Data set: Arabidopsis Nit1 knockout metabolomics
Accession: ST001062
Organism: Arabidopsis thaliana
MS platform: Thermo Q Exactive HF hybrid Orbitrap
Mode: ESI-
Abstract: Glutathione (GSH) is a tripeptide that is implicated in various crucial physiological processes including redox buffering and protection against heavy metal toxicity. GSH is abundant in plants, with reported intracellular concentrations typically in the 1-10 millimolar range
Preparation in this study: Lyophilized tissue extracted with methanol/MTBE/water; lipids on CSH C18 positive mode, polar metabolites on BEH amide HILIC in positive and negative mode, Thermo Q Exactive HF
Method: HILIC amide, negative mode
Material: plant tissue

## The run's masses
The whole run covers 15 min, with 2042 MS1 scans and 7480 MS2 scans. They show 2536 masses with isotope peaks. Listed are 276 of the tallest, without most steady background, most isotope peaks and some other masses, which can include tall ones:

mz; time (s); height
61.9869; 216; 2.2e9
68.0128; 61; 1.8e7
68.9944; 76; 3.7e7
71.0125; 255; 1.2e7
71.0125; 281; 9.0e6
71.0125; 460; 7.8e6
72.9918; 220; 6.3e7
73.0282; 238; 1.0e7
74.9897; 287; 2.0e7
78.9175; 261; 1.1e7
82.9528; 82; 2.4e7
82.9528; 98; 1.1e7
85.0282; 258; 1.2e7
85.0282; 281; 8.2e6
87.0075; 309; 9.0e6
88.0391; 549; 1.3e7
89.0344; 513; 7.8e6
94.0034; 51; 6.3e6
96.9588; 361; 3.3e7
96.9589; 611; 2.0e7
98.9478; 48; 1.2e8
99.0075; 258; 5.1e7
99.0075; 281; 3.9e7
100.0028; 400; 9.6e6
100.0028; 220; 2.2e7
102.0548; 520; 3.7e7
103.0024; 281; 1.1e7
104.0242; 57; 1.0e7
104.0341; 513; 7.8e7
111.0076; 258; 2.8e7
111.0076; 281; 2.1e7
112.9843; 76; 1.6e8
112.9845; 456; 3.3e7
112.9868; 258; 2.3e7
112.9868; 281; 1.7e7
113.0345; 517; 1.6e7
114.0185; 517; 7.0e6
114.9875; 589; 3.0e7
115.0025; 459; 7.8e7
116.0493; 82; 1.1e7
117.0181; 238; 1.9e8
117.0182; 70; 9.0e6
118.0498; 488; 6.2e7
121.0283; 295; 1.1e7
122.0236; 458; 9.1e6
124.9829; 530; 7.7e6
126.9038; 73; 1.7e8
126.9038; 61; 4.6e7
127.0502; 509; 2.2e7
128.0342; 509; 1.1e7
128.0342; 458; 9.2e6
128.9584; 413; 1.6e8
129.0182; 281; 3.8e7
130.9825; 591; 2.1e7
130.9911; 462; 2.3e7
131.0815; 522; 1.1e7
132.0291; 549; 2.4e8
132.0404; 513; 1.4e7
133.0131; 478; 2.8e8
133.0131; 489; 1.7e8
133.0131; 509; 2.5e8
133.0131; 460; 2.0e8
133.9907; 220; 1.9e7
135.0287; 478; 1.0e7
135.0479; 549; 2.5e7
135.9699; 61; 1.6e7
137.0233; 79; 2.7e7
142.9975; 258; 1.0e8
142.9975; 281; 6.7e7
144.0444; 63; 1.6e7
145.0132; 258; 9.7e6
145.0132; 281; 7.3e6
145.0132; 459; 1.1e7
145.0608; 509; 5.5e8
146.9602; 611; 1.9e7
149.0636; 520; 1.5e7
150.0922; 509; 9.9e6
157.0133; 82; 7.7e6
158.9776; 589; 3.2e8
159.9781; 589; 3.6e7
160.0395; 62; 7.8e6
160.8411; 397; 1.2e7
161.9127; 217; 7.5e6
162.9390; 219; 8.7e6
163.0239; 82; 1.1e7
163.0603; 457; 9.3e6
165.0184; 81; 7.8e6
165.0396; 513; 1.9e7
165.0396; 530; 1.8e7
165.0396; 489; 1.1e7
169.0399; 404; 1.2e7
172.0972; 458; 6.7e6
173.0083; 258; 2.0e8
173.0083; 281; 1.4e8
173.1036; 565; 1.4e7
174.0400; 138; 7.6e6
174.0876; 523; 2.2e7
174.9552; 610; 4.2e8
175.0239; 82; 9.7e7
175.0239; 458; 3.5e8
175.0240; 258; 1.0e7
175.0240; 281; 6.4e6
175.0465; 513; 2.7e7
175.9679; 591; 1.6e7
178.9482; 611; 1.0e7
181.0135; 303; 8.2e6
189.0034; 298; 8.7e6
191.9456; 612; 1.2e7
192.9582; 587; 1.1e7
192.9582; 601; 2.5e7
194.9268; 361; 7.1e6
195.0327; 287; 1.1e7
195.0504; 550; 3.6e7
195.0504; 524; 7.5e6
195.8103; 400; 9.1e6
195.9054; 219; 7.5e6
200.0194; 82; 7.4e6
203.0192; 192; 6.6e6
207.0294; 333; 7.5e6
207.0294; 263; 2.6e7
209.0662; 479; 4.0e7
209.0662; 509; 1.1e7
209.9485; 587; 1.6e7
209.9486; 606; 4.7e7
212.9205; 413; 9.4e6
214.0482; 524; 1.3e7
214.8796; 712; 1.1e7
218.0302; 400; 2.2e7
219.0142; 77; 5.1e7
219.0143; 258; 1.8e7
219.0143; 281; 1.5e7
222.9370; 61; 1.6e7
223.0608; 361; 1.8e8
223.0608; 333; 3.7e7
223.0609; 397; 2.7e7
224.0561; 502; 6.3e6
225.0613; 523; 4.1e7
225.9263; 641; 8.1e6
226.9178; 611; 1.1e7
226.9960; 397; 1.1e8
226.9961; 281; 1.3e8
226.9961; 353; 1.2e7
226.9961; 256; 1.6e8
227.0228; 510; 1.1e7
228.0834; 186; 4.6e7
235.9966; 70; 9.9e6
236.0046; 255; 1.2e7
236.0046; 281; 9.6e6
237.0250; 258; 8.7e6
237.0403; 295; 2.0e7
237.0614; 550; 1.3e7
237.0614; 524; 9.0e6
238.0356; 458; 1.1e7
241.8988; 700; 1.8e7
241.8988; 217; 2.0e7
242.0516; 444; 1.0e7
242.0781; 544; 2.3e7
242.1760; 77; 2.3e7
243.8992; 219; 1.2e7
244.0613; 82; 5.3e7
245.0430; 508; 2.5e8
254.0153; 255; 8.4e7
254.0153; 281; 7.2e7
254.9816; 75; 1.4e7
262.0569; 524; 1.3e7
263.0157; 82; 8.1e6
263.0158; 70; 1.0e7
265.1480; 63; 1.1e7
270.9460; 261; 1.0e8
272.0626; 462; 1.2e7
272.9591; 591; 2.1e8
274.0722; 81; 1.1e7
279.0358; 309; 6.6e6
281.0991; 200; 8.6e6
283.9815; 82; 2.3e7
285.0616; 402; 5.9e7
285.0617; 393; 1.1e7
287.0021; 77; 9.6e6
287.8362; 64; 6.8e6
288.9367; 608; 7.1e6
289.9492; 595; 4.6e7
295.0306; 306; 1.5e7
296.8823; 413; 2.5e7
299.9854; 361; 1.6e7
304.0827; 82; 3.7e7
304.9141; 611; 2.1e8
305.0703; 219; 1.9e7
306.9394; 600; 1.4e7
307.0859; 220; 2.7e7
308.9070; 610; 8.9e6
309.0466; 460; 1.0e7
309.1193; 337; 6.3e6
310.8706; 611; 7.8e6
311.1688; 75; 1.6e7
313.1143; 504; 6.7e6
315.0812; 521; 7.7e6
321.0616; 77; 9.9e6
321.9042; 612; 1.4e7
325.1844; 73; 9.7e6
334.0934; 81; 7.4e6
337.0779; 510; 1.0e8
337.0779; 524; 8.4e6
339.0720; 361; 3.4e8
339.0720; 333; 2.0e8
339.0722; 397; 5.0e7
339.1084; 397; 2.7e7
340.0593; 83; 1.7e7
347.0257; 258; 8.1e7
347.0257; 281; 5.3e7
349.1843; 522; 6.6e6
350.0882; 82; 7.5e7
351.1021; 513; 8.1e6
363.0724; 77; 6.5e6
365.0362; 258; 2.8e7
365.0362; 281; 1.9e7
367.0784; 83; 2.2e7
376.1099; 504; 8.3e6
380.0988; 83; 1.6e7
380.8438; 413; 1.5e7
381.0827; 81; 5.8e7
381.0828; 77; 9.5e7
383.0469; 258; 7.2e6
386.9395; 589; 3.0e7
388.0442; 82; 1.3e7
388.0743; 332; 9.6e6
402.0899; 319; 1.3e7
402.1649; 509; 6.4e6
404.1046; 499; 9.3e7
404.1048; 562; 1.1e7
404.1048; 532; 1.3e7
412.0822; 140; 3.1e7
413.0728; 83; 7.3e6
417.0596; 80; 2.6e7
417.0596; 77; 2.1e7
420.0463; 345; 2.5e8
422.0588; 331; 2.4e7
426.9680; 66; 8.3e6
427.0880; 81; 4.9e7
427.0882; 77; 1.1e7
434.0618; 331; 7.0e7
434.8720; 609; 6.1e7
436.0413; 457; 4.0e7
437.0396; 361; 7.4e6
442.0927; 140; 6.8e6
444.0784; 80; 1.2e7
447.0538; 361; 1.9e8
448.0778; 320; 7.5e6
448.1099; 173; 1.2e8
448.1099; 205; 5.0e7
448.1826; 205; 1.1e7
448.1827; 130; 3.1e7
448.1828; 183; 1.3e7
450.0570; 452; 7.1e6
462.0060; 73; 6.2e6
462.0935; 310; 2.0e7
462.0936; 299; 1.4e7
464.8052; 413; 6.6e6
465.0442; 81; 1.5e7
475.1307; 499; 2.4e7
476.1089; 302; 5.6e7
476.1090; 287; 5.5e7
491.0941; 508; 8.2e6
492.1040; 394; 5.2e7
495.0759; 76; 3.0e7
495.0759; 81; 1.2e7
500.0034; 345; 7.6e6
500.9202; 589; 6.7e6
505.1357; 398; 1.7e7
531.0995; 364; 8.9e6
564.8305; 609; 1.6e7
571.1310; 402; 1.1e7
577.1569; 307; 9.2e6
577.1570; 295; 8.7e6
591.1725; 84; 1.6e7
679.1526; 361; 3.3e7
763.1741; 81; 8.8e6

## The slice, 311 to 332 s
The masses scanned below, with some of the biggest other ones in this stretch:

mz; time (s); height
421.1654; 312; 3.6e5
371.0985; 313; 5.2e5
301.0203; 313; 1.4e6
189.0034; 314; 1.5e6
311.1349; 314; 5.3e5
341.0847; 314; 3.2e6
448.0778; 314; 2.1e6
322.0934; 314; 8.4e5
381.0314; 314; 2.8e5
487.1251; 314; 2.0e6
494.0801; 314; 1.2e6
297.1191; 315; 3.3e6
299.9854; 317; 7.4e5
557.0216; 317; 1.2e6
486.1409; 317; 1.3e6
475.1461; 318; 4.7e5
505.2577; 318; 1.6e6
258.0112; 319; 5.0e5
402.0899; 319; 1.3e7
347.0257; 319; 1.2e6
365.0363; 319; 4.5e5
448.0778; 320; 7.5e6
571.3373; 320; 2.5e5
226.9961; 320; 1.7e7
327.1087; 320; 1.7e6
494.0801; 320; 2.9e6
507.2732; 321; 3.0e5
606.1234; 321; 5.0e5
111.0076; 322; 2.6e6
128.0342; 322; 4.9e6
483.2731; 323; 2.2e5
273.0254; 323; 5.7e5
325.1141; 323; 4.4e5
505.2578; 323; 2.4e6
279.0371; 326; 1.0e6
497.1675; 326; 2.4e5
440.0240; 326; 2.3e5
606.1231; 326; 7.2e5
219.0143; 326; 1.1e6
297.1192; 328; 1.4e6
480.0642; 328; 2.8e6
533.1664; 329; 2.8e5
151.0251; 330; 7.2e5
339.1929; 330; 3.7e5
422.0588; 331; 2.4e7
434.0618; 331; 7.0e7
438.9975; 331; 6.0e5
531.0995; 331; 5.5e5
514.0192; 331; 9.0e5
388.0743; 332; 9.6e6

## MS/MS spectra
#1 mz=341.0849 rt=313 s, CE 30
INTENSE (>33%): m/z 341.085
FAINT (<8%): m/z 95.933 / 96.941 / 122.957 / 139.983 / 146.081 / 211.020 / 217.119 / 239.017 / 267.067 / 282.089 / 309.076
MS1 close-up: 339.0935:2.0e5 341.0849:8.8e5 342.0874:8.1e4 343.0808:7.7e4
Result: Likely formula C11H22N2O6S2 ([M-H]-, ion C11H21N2O6S2-). Estimated probability 0.96.
Peak formulas, by exact mass: 96.941 HO2S2- | 122.957 C2H3O2S2- | 139.983 C2H6NO2S2- | 146.081 C6H12NO3- | 211.020 C5H11N2O3S2- | 341.085 precursor
Chance of each structure for C11H22N2O6S2 [M-H]-: 0.12 CC(C)(CO)C(O)C(=O)NCCC(=O)NCCS(=O)(=O)S (in silico) | 0.88 something else

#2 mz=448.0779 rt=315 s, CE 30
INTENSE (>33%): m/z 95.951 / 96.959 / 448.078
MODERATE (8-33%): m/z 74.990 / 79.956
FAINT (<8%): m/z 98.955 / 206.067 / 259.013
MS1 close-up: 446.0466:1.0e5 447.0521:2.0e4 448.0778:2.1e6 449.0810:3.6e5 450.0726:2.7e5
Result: [M-H]- of C14H27NO9S3; best candidate, uncertain: Glucolesquerellin, CSCCCCCCC(=NOS(=O)(=O)O)SC1OC(CO)C(O)C(O)C1O. Estimated probability 0.54.
Peak formulas, by exact mass: 74.990 C2H3OS- | 96.959 HO4S- | 206.067 C8H16NOS2- | 259.013 C7H15O4S3- | 448.078 precursor
Chance of each structure for C14H27NO9S3 [M-H]-: 0.54 Glucolesquerellin, CSCCCCCCC(=NOS(=O)(=O)O)SC1OC(CO)C(O)C(O)C1O | 0.46 something else

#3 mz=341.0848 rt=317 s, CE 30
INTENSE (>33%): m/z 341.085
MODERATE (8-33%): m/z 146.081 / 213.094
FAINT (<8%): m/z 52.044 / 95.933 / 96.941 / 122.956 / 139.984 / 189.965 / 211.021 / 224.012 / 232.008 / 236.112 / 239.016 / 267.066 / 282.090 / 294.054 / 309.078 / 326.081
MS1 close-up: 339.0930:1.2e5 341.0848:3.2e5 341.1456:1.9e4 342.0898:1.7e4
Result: The ion is C11H21N2O6S2-. A better scan would help confirm this.

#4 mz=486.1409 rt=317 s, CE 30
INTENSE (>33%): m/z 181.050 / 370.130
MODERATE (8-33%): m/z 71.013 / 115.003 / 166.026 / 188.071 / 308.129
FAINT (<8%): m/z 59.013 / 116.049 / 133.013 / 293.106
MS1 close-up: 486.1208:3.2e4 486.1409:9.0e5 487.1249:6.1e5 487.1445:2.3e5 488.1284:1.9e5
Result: By mass alone: 116.049 C8H6N-, 115.003 C4H3O4-, 71.013 C3H3O2-, 59.013 C2H3O2-.

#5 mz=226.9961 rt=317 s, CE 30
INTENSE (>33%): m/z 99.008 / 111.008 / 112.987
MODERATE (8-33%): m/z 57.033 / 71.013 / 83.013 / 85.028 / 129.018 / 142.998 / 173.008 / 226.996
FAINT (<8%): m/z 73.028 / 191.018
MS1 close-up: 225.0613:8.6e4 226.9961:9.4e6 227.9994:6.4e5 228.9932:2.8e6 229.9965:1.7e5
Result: Likely formula C6H9ClO7 ([M-H]-, ion C6H8ClO7-). Estimated probability 0.81.
Peak formulas, by exact mass: 57.033 C3H5O- | 71.013 C3H3O2- | 73.028 C3H5O2- | 83.013 C4H3O2- | 85.028 C4H5O2- | 99.008 C4H3O3- | 111.008 C5H3O3- | 112.987 C4HO4- | 129.018 C5H5O4- (loss of CH3ClO3) | 142.998 C5H3O5- | 173.008 C6H5O6- | 191.018 C6H7O7- (loss of HCl) | 226.996 precursor
Chance of each structure: 0.08 O=C1OC(C(O)CO)C2(O)OC12O as [M+Cl]- | 0.07 5-[(1S)-1,2-dihydroxyethyl]-4-hydroperoxyoxolane-2,3-dione, O=C1OC(C(O)CO)C(OO)C1=O as [M+Cl]- | 0.06 5-[(1S)-1,2-dihydroxyethyl]-3,3-dihydroxyoxolane-2,4-dione, O=C1OC(C(O)CO)C(=O)C1(O)O as [M+Cl]- | 0.04 O=C(O)C(O)C(O)C(Cl)C(O)C(=O)O as [M-H]- (in silico) | 0.75 something else

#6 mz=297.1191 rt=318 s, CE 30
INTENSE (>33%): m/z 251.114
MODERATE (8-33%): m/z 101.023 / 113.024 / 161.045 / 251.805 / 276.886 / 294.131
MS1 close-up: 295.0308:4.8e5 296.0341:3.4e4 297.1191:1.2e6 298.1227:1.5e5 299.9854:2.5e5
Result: The ion is C11H21O9-.

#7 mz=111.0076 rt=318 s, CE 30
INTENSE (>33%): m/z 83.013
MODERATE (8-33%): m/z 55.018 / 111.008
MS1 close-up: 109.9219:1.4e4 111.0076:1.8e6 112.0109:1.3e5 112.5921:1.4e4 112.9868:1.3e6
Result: Likely formula C5H4O3 ([M-H]-, ion C5H3O3-). A better scan would help confirm this. Estimated probability 0.78.
Peak formulas, by exact mass: 55.018 C3H3O- (loss of C2O2) | 83.013 C4H3O2- (loss of CO) | 111.008 precursor

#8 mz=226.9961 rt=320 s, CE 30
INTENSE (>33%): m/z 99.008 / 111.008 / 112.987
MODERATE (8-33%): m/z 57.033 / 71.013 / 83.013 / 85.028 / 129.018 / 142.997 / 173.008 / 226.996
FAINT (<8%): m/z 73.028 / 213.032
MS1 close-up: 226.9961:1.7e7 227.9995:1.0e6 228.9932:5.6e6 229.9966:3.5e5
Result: Likely formula C6H9ClO7 ([M-H]-, ion C6H8ClO7-). Estimated probability 0.81.
Peak formulas, by exact mass: 57.033 C3H5O- | 71.013 C3H3O2- | 73.028 C3H5O2- | 83.013 C4H3O2- | 85.028 C4H5O2- | 99.008 C4H3O3- | 111.008 C5H3O3- | 112.987 C4HO4- | 129.018 C5H5O4- (loss of CH3ClO3) | 142.997 C5H3O5- | 173.008 C6H5O6- | 226.996 precursor
Chance of each structure: 0.08 O=C1OC(C(O)CO)C2(O)OC12O as [M+Cl]- | 0.07 5-[(1S)-1,2-dihydroxyethyl]-4-hydroperoxyoxolane-2,3-dione, O=C1OC(C(O)CO)C(OO)C1=O as [M+Cl]- | 0.06 5-[(1S)-1,2-dihydroxyethyl]-3,3-dihydroxyoxolane-2,4-dione, O=C1OC(C(O)CO)C(=O)C1(O)O as [M+Cl]- | 0.04 O=C(O)C(O)C(O)C(Cl)C(O)C(=O)O as [M-H]- (in silico) | 0.75 something else

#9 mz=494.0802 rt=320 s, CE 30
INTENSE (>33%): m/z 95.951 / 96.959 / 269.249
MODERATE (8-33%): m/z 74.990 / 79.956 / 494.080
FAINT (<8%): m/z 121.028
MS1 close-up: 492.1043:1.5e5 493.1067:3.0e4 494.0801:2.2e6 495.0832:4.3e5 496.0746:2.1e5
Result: The ion is C18H24NO11S2-. Estimated probability 0.98.
Peak formulas, by exact mass: 74.990 C2H3OS- | 96.959 HO4S- | 121.028 C7H5O2- | 494.080 precursor

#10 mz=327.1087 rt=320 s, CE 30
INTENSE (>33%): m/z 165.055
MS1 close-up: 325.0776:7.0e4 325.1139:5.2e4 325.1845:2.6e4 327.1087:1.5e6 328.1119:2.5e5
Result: Likely formula C15H20O8 ([M-H]-, ion C15H19O8-). Estimated probability 1.00.
Peak formulas, by exact mass: 165.055 C9H9O3-

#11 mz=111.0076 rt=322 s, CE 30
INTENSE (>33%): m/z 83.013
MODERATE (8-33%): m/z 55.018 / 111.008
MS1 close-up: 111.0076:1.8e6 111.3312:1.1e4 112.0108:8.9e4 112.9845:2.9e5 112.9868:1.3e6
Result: Likely formula C5H4O3 ([M-H]-, ion C5H3O3-). A better scan would help confirm this. Estimated probability 0.92.
Peak formulas, by exact mass: 55.018 C3H3O- (loss of C2O2) | 83.013 C4H3O2- (loss of CO) | 111.008 precursor
Chance of each structure for C5H4O3 [M-H]-: 0.12 3-hydroxy-2H-pyran-2-one, O=c1occcc1O | 0.05 2-hydroxyfuran-3-carbaldehyde, O=Cc1ccoc1O | 0.05 5-hydroxyfuran-2-carbaldehyde, O=Cc1ccc(O)o1 | 0.04 3-hydroxyfuran-2-carbaldehyde, O=Cc1occc1O | 0.03 5-hydroxycyclopent-3-ene-1,2-dione, O=C1C=CC(O)C1=O (in silico) | 0.71 something else

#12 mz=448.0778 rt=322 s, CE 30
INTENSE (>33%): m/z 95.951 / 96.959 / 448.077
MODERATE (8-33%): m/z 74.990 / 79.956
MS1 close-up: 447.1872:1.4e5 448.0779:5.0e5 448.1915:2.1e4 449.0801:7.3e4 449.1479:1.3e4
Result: [M-H]- of C14H27NO9S3; best candidate, uncertain: Glucolesquerellin, CSCCCCCCC(=NOS(=O)(=O)O)SC1OC(CO)C(O)C(O)C1O. Estimated probability 0.54.
Peak formulas, by exact mass: 74.990 C2H3OS- | 96.959 HO4S- | 448.077 precursor
Chance of each structure for C14H27NO9S3 [M-H]-: 0.54 Glucolesquerellin, CSCCCCCCC(=NOS(=O)(=O)O)SC1OC(CO)C(O)C(O)C1O | 0.46 something else

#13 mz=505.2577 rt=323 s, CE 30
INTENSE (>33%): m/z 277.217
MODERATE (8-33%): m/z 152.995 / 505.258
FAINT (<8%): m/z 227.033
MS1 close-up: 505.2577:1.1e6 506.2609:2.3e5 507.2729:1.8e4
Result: LPG 18:3, C24H43O9P, [M-H]-; lysophosphatidylglycerol by its class-specific fragments.
Peak formulas, by exact mass: 152.995 C3H6O5P- | 227.033 C13H7O4- | 505.258 precursor

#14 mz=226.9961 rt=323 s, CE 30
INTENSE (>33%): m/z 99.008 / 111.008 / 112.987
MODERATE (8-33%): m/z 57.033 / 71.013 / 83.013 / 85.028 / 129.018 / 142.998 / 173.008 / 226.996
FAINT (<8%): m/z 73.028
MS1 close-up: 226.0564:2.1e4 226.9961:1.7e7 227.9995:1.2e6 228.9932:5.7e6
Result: Likely formula C6H9ClO7 ([M-H]-, ion C6H8ClO7-). Estimated probability 0.81.
Peak formulas, by exact mass: 57.033 C3H5O- | 71.013 C3H3O2- | 73.028 C3H5O2- | 83.013 C4H3O2- | 85.028 C4H5O2- | 99.008 C4H3O3- | 111.008 C5H3O3- | 112.987 C4HO4- | 129.018 C5H5O4- (loss of CH3ClO3) | 142.998 C5H3O5- | 173.008 C6H5O6- | 226.996 precursor
Chance of each structure: 0.08 O=C1OC(C(O)CO)C2(O)OC12O as [M+Cl]- | 0.07 5-[(1S)-1,2-dihydroxyethyl]-4-hydroperoxyoxolane-2,3-dione, O=C1OC(C(O)CO)C(OO)C1=O as [M+Cl]- | 0.06 5-[(1S)-1,2-dihydroxyethyl]-3,3-dihydroxyoxolane-2,4-dione, O=C1OC(C(O)CO)C(=O)C1(O)O as [M+Cl]- | 0.04 O=C(O)C(O)C(O)C(Cl)C(O)C(=O)O as [M-H]- (in silico) | 0.75 something else

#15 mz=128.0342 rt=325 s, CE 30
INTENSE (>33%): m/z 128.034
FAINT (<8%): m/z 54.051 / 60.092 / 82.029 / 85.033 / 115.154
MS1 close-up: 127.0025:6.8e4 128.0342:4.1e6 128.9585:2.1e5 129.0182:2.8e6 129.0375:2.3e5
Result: Best ion formula, uncertain: C5H6NO3-.

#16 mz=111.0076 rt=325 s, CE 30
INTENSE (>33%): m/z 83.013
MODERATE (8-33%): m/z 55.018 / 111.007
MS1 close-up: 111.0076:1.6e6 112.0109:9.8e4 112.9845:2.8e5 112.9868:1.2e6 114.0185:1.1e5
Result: Likely formula C5H4O3 ([M-H]-, ion C5H3O3-). A better scan would help confirm this. Estimated probability 0.92.
Peak formulas, by exact mass: 55.018 C3H3O- (loss of C2O2) | 83.013 C4H3O2- (loss of CO) | 111.007 precursor
Chance of each structure for C5H4O3 [M-H]-: 0.12 3-hydroxy-2H-pyran-2-one, O=c1occcc1O | 0.05 2-hydroxyfuran-3-carbaldehyde, O=Cc1ccoc1O | 0.05 5-hydroxyfuran-2-carbaldehyde, O=Cc1ccc(O)o1 | 0.04 3-hydroxyfuran-2-carbaldehyde, O=Cc1occc1O | 0.03 5-hydroxycyclopent-3-ene-1,2-dione, O=C1C=CC(O)C1=O (in silico) | 0.71 something else

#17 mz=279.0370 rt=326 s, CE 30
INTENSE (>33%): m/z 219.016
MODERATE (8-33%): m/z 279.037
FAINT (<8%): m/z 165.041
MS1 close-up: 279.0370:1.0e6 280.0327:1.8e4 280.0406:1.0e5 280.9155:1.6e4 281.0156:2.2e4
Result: Neutral losses: C2H4O2 to 219.016. Ranked ion formulas (unconfirmed): C10H7N4O6-, score 0.75; C8H12N2O7P-, score 0.15. The first would be C10H8N4O6 as [M-H]-.

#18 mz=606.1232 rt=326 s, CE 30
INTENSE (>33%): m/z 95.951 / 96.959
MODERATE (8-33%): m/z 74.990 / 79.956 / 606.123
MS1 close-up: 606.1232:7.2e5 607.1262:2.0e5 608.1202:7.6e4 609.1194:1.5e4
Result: Reads as inorganic or metal-containing ion. Estimated probability 0.80.

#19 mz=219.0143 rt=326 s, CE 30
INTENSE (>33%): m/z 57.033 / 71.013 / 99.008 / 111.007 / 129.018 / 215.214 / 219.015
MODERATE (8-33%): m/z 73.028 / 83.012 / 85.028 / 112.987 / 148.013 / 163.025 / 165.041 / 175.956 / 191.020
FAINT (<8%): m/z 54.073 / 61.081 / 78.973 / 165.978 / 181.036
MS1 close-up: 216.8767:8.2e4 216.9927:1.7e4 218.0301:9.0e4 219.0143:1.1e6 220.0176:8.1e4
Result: Ranked ion formulas (unconfirmed): C7H7O8-, score 0.91. If C7H7O8-: assigned product ions: 129.018 C5H5O4-, 112.987 C4HO4-, 111.007 C5H3O3-, 99.008 C4H3O3-, 85.028 C4H5O2-, 83.012 C4H3O2-, 73.028 C3H5O2-, 71.013 C3H3O2-, 57.033 C3H5O-.

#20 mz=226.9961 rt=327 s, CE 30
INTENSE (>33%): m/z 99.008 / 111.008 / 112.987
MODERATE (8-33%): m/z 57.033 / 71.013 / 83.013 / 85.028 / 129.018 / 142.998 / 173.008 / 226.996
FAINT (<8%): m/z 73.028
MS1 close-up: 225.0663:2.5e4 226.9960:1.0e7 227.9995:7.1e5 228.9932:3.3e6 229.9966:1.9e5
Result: Likely formula C6H9ClO7 ([M-H]-, ion C6H8ClO7-). Estimated probability 0.81.
Peak formulas, by exact mass: 57.033 C3H5O- | 71.013 C3H3O2- | 73.028 C3H5O2- | 83.013 C4H3O2- | 85.028 C4H5O2- | 99.008 C4H3O3- | 111.008 C5H3O3- | 112.987 C4HO4- | 129.018 C5H5O4- (loss of CH3ClO3) | 142.998 C5H3O5- | 173.008 C6H5O6- | 226.996 precursor
Chance of each structure: 0.08 O=C1OC(C(O)CO)C2(O)OC12O as [M+Cl]- | 0.07 5-[(1S)-1,2-dihydroxyethyl]-4-hydroperoxyoxolane-2,3-dione, O=C1OC(C(O)CO)C(OO)C1=O as [M+Cl]- | 0.06 5-[(1S)-1,2-dihydroxyethyl]-3,3-dihydroxyoxolane-2,4-dione, O=C1OC(C(O)CO)C(=O)C1(O)O as [M+Cl]- | 0.04 O=C(O)C(O)C(O)C(Cl)C(O)C(=O)O as [M-H]- (in silico) | 0.75 something else

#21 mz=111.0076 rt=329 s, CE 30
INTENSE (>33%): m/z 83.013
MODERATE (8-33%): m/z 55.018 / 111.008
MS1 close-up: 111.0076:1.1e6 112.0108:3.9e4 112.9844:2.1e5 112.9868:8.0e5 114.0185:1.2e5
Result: Likely formula C5H4O3 ([M-H]-, ion C5H3O3-). Estimated probability 0.79.
Peak formulas, by exact mass: 55.018 C3H3O- (loss of C2O2) | 83.013 C4H3O2- (loss of CO) | 111.008 precursor

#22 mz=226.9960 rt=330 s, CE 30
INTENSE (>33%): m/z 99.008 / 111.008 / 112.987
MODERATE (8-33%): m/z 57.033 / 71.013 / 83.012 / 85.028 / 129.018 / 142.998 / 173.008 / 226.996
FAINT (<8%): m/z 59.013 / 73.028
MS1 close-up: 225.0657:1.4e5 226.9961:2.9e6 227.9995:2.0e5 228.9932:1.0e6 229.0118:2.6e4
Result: Likely formula C6H9ClO7 ([M-H]-, ion C6H8ClO7-). Estimated probability 0.81.
Peak formulas, by exact mass: 57.033 C3H5O- | 59.013 C2H3O2- | 71.013 C3H3O2- | 73.028 C3H5O2- | 83.012 C4H3O2- | 85.028 C4H5O2- | 99.008 C4H3O3- | 111.008 C5H3O3- | 112.987 C4HO4- | 129.018 C5H5O4- (loss of CH3ClO3) | 142.998 C5H3O5- | 173.008 C6H5O6- | 226.996 precursor
Chance of each structure: 0.08 O=C1OC(C(O)CO)C2(O)OC12O as [M+Cl]- | 0.07 5-[(1S)-1,2-dihydroxyethyl]-4-hydroperoxyoxolane-2,3-dione, O=C1OC(C(O)CO)C(OO)C1=O as [M+Cl]- | 0.06 5-[(1S)-1,2-dihydroxyethyl]-3,3-dihydroxyoxolane-2,4-dione, O=C1OC(C(O)CO)C(=O)C1(O)O as [M+Cl]- | 0.04 O=C(O)C(O)C(O)C(Cl)C(O)C(=O)O as [M-H]- (in silico) | 0.75 something else

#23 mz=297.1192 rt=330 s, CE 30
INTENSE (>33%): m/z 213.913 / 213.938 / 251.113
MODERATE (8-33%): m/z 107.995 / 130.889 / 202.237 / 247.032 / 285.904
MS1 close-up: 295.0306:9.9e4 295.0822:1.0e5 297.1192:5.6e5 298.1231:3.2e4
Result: The ion is C11H21O9-. A better scan would help confirm this. Some main peaks are unassigned, so the spectrum may be mixed.

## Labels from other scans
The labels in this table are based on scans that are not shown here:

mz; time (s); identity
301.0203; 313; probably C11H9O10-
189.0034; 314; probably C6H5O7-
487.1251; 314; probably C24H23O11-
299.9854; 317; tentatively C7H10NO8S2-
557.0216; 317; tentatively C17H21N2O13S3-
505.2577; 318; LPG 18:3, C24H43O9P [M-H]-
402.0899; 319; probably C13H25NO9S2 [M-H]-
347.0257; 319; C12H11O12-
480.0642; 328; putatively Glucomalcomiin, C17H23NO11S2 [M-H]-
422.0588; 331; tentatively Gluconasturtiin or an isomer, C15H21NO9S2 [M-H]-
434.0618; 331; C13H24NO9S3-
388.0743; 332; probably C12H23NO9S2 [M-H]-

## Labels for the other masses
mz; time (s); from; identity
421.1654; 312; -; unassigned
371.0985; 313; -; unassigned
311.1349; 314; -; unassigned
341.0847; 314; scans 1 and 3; probably C11H22N2O6S2 [M-H]-
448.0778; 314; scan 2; tentatively Glucolesquerellin, C14H27NO9S3 [M-H]-
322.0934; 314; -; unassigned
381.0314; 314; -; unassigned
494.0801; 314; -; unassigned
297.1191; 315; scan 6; probably C11H21O9-
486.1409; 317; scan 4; unassigned
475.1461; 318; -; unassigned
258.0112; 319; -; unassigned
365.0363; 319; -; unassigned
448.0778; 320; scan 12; tentatively Glucolesquerellin, C14H27NO9S3 [M-H]-
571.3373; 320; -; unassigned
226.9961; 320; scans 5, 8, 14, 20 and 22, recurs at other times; probably C6H9ClO7 [M-H]- (perhaps background, or a peak's tail)
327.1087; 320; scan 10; probably C15H20O8 [M-H]-
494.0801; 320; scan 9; C18H24NO11S2-
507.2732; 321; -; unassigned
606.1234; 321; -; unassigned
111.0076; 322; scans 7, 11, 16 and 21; probably C5H4O3 [M-H]-
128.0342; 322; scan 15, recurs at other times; tentatively C5H6NO3- (perhaps background, or a peak's tail)
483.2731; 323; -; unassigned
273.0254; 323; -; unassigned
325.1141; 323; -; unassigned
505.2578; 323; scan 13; LPG 18:3, C24H43O9P [M-H]-
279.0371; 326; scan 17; unassigned
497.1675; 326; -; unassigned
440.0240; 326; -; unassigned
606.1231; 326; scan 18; probably an inorganic or metal-containing ion
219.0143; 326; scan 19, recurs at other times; unassigned (perhaps background, or a peak's tail)
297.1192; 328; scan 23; probably C11H21O9- (the spectrum may be mixed)
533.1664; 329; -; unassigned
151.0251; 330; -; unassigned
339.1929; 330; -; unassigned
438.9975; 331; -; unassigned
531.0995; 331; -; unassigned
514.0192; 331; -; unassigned